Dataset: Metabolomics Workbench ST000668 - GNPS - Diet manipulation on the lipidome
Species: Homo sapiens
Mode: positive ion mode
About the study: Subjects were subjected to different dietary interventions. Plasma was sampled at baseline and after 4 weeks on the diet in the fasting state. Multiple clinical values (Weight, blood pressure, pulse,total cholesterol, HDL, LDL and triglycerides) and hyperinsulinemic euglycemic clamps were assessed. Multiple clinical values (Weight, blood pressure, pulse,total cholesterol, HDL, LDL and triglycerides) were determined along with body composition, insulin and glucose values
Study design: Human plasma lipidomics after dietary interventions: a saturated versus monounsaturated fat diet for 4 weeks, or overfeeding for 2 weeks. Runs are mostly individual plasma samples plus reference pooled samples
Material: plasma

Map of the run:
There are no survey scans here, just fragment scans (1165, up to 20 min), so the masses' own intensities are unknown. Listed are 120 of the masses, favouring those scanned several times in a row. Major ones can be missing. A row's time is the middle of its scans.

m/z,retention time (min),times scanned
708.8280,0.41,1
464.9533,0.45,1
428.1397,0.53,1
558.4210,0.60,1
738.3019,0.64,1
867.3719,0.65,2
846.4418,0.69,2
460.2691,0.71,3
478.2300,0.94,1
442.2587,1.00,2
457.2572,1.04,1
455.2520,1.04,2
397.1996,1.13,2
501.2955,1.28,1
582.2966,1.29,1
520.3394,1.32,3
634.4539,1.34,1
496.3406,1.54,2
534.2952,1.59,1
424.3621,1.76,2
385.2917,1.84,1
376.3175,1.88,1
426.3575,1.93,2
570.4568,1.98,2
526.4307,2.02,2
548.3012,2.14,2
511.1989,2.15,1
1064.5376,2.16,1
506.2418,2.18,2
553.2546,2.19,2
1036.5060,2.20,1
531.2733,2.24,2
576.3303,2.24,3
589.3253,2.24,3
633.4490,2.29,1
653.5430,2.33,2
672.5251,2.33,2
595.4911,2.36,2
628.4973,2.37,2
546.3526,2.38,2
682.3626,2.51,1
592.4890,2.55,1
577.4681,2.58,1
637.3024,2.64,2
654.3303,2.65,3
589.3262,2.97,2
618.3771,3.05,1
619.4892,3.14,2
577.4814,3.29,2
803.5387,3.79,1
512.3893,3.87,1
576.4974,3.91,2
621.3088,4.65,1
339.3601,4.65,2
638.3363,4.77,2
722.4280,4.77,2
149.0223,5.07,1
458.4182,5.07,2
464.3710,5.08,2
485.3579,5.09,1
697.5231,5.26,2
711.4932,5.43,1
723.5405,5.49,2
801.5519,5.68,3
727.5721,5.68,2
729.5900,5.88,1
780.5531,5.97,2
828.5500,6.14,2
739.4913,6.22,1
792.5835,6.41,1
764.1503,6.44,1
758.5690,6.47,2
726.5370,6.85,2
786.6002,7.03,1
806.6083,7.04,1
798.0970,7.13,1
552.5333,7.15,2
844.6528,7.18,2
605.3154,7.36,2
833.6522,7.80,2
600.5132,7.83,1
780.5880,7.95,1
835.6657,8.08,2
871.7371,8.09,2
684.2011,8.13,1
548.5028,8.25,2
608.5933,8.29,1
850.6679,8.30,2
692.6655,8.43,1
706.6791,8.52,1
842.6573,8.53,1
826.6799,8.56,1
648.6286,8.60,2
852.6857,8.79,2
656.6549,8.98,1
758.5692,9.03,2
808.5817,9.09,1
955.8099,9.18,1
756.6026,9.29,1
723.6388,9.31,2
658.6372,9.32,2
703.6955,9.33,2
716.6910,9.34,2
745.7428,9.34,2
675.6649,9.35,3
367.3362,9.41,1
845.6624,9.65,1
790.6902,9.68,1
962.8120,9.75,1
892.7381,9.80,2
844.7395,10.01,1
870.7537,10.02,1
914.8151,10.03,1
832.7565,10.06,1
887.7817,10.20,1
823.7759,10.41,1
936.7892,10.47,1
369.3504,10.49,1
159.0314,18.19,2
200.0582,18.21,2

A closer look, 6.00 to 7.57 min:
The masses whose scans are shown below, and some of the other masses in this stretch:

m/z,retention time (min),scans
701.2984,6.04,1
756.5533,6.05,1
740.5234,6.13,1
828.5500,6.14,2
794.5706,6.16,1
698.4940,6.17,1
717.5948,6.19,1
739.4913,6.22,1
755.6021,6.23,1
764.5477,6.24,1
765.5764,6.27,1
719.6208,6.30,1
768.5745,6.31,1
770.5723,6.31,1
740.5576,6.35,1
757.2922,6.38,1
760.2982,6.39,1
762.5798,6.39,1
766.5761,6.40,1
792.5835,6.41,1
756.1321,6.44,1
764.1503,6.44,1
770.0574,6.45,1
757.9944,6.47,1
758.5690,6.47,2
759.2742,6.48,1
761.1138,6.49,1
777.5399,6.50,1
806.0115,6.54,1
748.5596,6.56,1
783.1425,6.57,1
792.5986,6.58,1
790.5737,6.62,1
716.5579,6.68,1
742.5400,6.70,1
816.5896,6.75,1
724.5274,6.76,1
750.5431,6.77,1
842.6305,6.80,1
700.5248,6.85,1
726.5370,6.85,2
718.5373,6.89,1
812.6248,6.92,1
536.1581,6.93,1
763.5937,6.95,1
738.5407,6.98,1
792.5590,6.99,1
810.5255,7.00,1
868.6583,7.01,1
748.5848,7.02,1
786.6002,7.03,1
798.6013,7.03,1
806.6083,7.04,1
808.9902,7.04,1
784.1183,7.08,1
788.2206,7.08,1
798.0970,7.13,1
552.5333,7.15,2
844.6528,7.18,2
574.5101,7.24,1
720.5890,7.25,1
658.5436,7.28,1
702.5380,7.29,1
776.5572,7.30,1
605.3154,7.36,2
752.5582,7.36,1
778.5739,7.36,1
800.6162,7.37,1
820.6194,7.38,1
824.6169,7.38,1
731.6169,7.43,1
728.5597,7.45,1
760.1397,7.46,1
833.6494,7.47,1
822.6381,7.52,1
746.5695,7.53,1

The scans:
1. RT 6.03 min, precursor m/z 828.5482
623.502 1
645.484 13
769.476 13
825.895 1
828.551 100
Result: Likely formula C46H80NO8P ([M+Na]+, ion C46H80NNaO8P+). Likely class: Glycerophospholipids.
Peaks:
- 769.476 = C43H71NaO8P+ (loss of C3H9N)
- 828.551 = precursor

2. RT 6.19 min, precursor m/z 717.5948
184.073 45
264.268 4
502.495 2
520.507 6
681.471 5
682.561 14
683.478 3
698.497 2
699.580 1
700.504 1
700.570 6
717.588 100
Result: Tentatively the lipid SM 35:1;O2 (C40H81N2O6P, [M+H]+). This scan alone may not settle the call.
Peaks:
- 184.073 = C5H15NO4P+
- 264.268 = C18H34N+
- 520.507 = C34H66NO2+
- 717.588 = precursor

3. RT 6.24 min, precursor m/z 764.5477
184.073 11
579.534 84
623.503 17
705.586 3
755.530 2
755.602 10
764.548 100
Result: Likely formula C40H78NO10P ([M+H]+, ion C40H79NO10P+). Likely class: Glycerophospholipids.
Peaks:
- 184.073 = C5H15NO4P+
- 579.534 = C37H71O4+
- 764.548 = precursor

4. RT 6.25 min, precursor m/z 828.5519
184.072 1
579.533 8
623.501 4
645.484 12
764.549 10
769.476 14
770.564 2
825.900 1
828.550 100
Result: Likely formula C46H80NO8P ([M+Na]+, ion C46H80NNaO8P+). Likely class: Glycerophospholipids.
Peaks:
- 769.476 = C43H71NaO8P+ (loss of C3H9N)
- 828.550 = precursor

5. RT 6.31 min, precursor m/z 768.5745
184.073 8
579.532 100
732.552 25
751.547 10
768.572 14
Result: Ion formula C40H83NO10P+; adduct and structure open. Likely class: Glycerophospholipids.
Peaks:
- 184.073 = C5H15NO4P+
- 579.532 = C37H71O4+
- 732.552 = C40H79NO8P+ (loss of 2 H2O)
- 751.547 = C40H80O10P+ (loss of NH3)
- 768.572 = precursor

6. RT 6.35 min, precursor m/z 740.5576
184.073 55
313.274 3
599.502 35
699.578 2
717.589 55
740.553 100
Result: Level 3: PC O-34:4 | C42H78NO7P | [M+H]+.
Peaks:
- 184.073 = C5H15NO4P+
- 313.274 = C19H37O3+
- 599.502 = C39H67O4+
- 740.553 = precursor

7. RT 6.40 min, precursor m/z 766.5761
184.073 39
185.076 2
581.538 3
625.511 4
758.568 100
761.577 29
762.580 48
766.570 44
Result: Tentative composition C44H81NO7P+. Much of the strong signal is not assigned to this ion.

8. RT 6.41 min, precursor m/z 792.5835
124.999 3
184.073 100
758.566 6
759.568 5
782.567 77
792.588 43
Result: Tentatively the lipid PC O-38:6 (C46H82NO7P, [M+H]+). This scan alone may not settle the call.
Peaks:
- 184.073 = C5H15NO4P+
- 792.588 = precursor

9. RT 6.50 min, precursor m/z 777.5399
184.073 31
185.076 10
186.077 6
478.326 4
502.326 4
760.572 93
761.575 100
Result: Tentative composition C40H78N2O10P+. Much of the strong signal is not assigned to this ion.

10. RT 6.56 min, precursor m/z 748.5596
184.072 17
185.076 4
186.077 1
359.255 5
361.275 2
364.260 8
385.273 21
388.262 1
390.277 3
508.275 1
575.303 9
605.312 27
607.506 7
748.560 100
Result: Tentative composition C42H80NNaO6P+. This ion alone may not settle the call.
Peaks:
- 359.255 = C21H36NaO3+
- 361.275 = C23H37O3+
- 748.560 = precursor

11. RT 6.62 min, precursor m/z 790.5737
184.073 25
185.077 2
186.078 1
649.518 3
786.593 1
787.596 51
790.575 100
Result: Ion formula C46H81NO7P+; adduct and structure open.

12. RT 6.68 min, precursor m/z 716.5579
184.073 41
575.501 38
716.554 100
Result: ether phosphatidylcholine; PC O-32:2; C40H78NO7P; [M+H]+.
Peaks:
- 184.073 = C5H15NO4P+
- 575.501 = C37H67O4+
- 716.554 = precursor

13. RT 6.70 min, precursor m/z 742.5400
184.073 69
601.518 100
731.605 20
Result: Tentative composition C41H77NO8P+. Likely class: Glycerophospholipids.
Peaks:
- 184.073 = C5H15NO4P+
- 601.518 = C39H69O4+

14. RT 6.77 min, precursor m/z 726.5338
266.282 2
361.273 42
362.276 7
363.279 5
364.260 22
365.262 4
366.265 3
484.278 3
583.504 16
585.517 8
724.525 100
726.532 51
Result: Likely the lipid PE O-36:5 (C41H74NO7P, [M+H]+). What was isolated is the M+2 isotope of that ion.

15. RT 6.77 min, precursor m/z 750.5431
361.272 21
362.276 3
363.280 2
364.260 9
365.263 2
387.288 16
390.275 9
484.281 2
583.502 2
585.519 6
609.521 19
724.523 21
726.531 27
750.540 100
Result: Ion formula C43H77NO7P+; adduct and structure open. Likely class: Glycerophospholipids.
Peaks:
- 361.272 = C23H37O3+
- 364.260 = C18H39NO4P+
- 387.288 = C25H39O3+
- 390.275 = C20H41NO4P+
- 484.281 = C25H43NO6P+
- 724.523 = C41H75NO7P+ (loss of C2H2)
- 750.540 = precursor

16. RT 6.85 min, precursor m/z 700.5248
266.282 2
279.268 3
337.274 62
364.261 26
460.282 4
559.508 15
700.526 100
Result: Tentatively the lipid PE O-34:3 (C39H74NO7P, [M+H]+).
Peaks:
- 279.268 = C19H35O+
- 337.274 = C21H37O3+
- 460.282 = C23H43NO6P+
- 559.508 = C37H67O3+
- 700.526 = precursor

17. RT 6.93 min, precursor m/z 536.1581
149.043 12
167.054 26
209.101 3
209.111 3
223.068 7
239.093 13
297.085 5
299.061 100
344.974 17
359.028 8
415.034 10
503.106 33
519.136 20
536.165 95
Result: Likely siloxane background ion.

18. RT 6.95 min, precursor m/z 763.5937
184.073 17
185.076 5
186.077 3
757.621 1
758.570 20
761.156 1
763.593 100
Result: Tentative composition C41H84N2O8P+.

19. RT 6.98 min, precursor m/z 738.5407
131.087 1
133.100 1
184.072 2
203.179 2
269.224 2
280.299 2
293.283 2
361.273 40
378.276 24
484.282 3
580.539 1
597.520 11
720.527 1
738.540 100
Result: Ion formula C42H77NO7P+; adduct and structure open. Likely class: Glycerophospholipids.
Peaks:
- 184.072 = C5H15NO4P+
- 203.179 = C15H23+
- 269.224 = C20H29+
- 280.299 = C19H38N+
- 293.283 = C20H37O+
- 361.273 = C23H37O3+
- 484.282 = C25H43NO6P+
- 597.520 = C40H69O3+
- 738.540 = precursor

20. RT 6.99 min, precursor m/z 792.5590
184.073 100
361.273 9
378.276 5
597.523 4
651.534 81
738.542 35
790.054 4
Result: Tentative composition C45H79NO8P+. This scan alone may not settle the call.
Peaks:
- 184.073 = C5H15NO4P+
- 361.273 = C23H37O3+
- 597.523 = C40H69O3+
- 651.534 = C43H71O4+
- 738.542 = C42H77NO7P+ (loss of C3H2O)

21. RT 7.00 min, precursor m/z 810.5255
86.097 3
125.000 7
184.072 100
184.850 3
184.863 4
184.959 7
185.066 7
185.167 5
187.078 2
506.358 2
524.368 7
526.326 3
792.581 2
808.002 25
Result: Tentative composition C44H77NO10P+. Likely class: Glycerophospholipids.
Possible structures (probability):
- CCCCCC=CCC1C=CC(=O)C1=CC1OC1CCCC(=O)OC(COC(=O)CCCCCCCCCCCCCCC)COP(=O)([O-])OCC[N+](C)(C)C as [M+H]+: 0.11
- CCCCCCCCCCCCCCCC(=O)OCC(COP(=O)([O-])OCC[N+](C)(C)C)OC(=O)CCCC=CCC1C=CC(=O)C1=CC1OC1CCCCC as [M+H]+: 0.07
- CCCCC=CCCC1C=CC(=O)C1=CC1OC1CCCC(=O)OC(COC(=O)CCCCCCCCCCCCCCC)COP(=O)(O)OCC[N+](C)(C)C as [M]+: 0.04
- CCCCCCCCCCCCCCCC(=O)OCC(COP(=O)(O)OCC[N+](C)(C)C)OC(=O)CCCC=CCC1C=CC(=O)C1=CC1OC1CCCCC as [M]+: 0.03
- CCCCCC(=O)C=CC=CCCCCCCCC(=O)OC(COC(=O)CCCCCCCCc1oc(CCC)c(C)c1C)COP(=O)(O)OCC[N+](C)(C)C as [M]+: 0.03
- none of these: 0.72
Peaks:
- 125.000 = C2H6O4P+
- 184.072 = C5H15NO4P+
- 185.066 = C5H13O7+
- 524.368 = C26H55NO7P+

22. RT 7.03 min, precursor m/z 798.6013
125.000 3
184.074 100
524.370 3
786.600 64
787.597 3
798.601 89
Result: Ion formula C45H85NO8P+; adduct and structure open. Likely class: Glycerophospholipids.
Peaks:
- 184.074 = C5H15NO4P+
- 798.601 = precursor

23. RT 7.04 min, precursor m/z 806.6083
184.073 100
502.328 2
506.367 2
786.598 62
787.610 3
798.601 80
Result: Tentative composition C47H85NO7P+.

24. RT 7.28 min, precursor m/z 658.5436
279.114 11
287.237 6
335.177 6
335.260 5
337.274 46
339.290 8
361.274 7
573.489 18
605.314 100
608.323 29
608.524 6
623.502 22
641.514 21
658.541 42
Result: DG 18:2_20:4, C41H68O5, [M+NH4]+; diacylglycerol by its class-specific fragments. Chain lengths come from the fragments; sn-positions and double-bond positions are open.
Peaks:
- 287.237 = C20H31O+
- 335.260 = C21H35O3+
- 337.274 = C21H37O3+
- 339.290 = C21H39O3+
- 361.274 = C23H37O3+
- 573.489 = C37H65O4+ (loss of C4H7NO)
- 608.524 = C37H70NO5+ (loss of C4H2)
- 623.502 = C41H67O4+ (loss of H2O + NH3)
- 641.514 = C41H69O5+ (loss of NH3)
- 658.541 = precursor

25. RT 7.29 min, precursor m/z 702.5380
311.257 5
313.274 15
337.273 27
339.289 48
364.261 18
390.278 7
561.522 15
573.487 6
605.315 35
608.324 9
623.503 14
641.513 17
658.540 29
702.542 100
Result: Likely formula C39H76NO7P ([M+H]+, ion C39H77NO7P+). Likely class: Glycerophospholipids.
Peaks:
- 311.257 = C19H35O3+
- 313.274 = C19H37O3+
- 337.273 = C21H37O3+
- 339.289 = C21H39O3+
- 390.278 = C20H41NO4P+
- 561.522 = C37H69O3+
- 573.487 = C37H65O4+
- 702.542 = precursor

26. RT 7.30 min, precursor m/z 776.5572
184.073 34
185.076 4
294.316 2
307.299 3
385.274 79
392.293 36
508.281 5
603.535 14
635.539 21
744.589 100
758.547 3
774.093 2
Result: Ion formula C45H79NO7P+; adduct and structure open. Likely class: Glycerophospholipids.
Peaks:
- 184.073 = C5H15NO4P+
- 385.274 = C25H37O3+
- 508.281 = C27H43NO6P+
- 603.535 = C39H71O4+
- 635.539 = C43H71O3+

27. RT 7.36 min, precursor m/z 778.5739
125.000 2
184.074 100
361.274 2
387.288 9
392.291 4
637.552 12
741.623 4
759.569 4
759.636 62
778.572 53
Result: Tentative composition C45H81NO7P+. This scan alone may not settle the call.
Peaks:
- 184.074 = C5H15NO4P+
- 387.288 = C25H39O3+
- 392.291 = C20H43NO4P+
- 778.572 = precursor

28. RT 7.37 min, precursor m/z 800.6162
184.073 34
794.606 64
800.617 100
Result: Tentative composition C45H87NO8P+.

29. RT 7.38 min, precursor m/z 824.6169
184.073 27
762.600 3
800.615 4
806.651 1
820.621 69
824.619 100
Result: Ion formula C47H87NO8P+; adduct and structure open.

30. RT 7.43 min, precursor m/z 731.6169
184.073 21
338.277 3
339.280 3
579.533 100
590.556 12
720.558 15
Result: Tentative composition C44H84NaO6+.

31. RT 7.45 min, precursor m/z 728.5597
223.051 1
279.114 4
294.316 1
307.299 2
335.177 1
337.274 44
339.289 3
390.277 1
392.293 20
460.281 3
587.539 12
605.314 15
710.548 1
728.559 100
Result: Ion formula C41H79NO7P+; adduct and structure open. Likely class: Glycerophospholipids.
Peaks:
- 279.114 = C15H20O3P+
- 337.274 = C21H37O3+
- 339.289 = C21H39O3+
- 460.281 = C23H43NO6P+
- 587.539 = C39H71O3+
- 728.559 = precursor

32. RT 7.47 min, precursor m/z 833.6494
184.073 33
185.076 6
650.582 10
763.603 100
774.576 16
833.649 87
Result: Likely the lipid SM 42:3;O2 (C47H91N2O6P, [M+Na]+). This scan alone may not settle the call.
Peaks:
- 774.576 = C44H82NNaO6P+ (loss of C3H9N)
- 833.649 = precursor

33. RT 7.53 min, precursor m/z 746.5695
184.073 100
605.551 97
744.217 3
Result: Ion formula C41H81NO8P+; adduct and structure open. Likely class: Glycerophospholipids.
Peaks:
- 184.073 = C5H15NO4P+
- 605.551 = C39H73O4+

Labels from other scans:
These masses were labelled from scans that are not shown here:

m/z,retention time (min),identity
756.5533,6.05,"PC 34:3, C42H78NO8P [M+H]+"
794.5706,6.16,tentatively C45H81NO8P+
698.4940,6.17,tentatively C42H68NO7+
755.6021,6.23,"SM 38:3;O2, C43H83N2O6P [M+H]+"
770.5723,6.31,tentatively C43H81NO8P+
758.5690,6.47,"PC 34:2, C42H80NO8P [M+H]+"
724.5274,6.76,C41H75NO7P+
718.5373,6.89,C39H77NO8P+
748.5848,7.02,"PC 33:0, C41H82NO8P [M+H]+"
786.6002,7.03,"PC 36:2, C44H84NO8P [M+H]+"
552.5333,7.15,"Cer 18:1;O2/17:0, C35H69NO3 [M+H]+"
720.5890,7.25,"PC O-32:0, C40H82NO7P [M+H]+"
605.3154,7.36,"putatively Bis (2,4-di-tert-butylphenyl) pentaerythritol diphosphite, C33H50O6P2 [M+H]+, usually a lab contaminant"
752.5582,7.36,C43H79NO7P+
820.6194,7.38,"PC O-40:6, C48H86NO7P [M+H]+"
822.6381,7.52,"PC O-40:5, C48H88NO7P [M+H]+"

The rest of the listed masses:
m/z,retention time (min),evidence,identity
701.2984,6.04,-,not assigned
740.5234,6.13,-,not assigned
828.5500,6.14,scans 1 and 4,probably C46H80NO8P [M+Na]+
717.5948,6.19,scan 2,"tentatively SM 35:1;O2, C40H81N2O6P [M+H]+"
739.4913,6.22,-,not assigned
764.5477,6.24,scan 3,probably C40H78NO10P [M+H]+
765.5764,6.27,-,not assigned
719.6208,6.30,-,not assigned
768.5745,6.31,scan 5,C40H83NO10P+
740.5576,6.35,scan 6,"PC O-34:4, C42H78NO7P [M+H]+"
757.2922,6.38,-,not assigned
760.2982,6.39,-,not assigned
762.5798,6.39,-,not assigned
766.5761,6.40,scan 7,tentatively C44H81NO7P+ (the spectrum may be mixed)
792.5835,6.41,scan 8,"tentatively PC O-38:6, C46H82NO7P [M+H]+"
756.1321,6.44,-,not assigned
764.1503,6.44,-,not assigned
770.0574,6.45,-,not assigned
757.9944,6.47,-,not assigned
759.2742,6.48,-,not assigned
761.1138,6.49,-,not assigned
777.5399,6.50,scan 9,tentatively C40H78N2O10P+ (the spectrum may be mixed)
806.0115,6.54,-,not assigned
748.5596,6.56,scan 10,tentatively C42H80NNaO6P+
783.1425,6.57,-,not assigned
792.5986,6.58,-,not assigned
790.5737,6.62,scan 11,probably C46H81NO7P+
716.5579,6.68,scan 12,"PC O-32:2, C40H78NO7P [M+H]+"
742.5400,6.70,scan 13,tentatively C41H77NO8P+
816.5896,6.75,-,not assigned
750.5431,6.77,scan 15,C43H77NO7P+
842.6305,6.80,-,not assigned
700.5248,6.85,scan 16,"tentatively PE O-34:3, C39H74NO7P [M+H]+"
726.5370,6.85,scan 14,perhaps an isotope peak of C41H75NO7P+
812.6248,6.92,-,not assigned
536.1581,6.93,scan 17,probably a siloxane background ion
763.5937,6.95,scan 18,tentatively C41H84N2O8P+
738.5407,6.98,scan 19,C42H77NO7P+
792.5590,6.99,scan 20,tentatively C45H79NO8P+
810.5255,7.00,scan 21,tentatively C44H77NO10P+
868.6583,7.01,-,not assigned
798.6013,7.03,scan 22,C45H85NO8P+
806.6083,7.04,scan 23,tentatively C47H85NO7P+
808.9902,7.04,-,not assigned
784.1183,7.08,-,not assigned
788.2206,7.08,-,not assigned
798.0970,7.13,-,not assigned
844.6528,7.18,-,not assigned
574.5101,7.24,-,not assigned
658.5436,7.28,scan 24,"DG 18:2_20:4, C41H68O5 [M+NH4]+"
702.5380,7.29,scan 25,probably C39H76NO7P [M+H]+
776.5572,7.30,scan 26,C45H79NO7P+
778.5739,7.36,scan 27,tentatively C45H81NO7P+
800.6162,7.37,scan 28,tentatively C45H87NO8P+
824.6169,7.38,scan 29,probably C47H87NO8P+
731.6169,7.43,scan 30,tentatively C44H84NaO6+
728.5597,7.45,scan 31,C41H79NO7P+
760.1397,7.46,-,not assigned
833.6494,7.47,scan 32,"likely SM 42:3;O2, C47H91N2O6P [M+Na]+"
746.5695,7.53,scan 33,C41H81NO8P+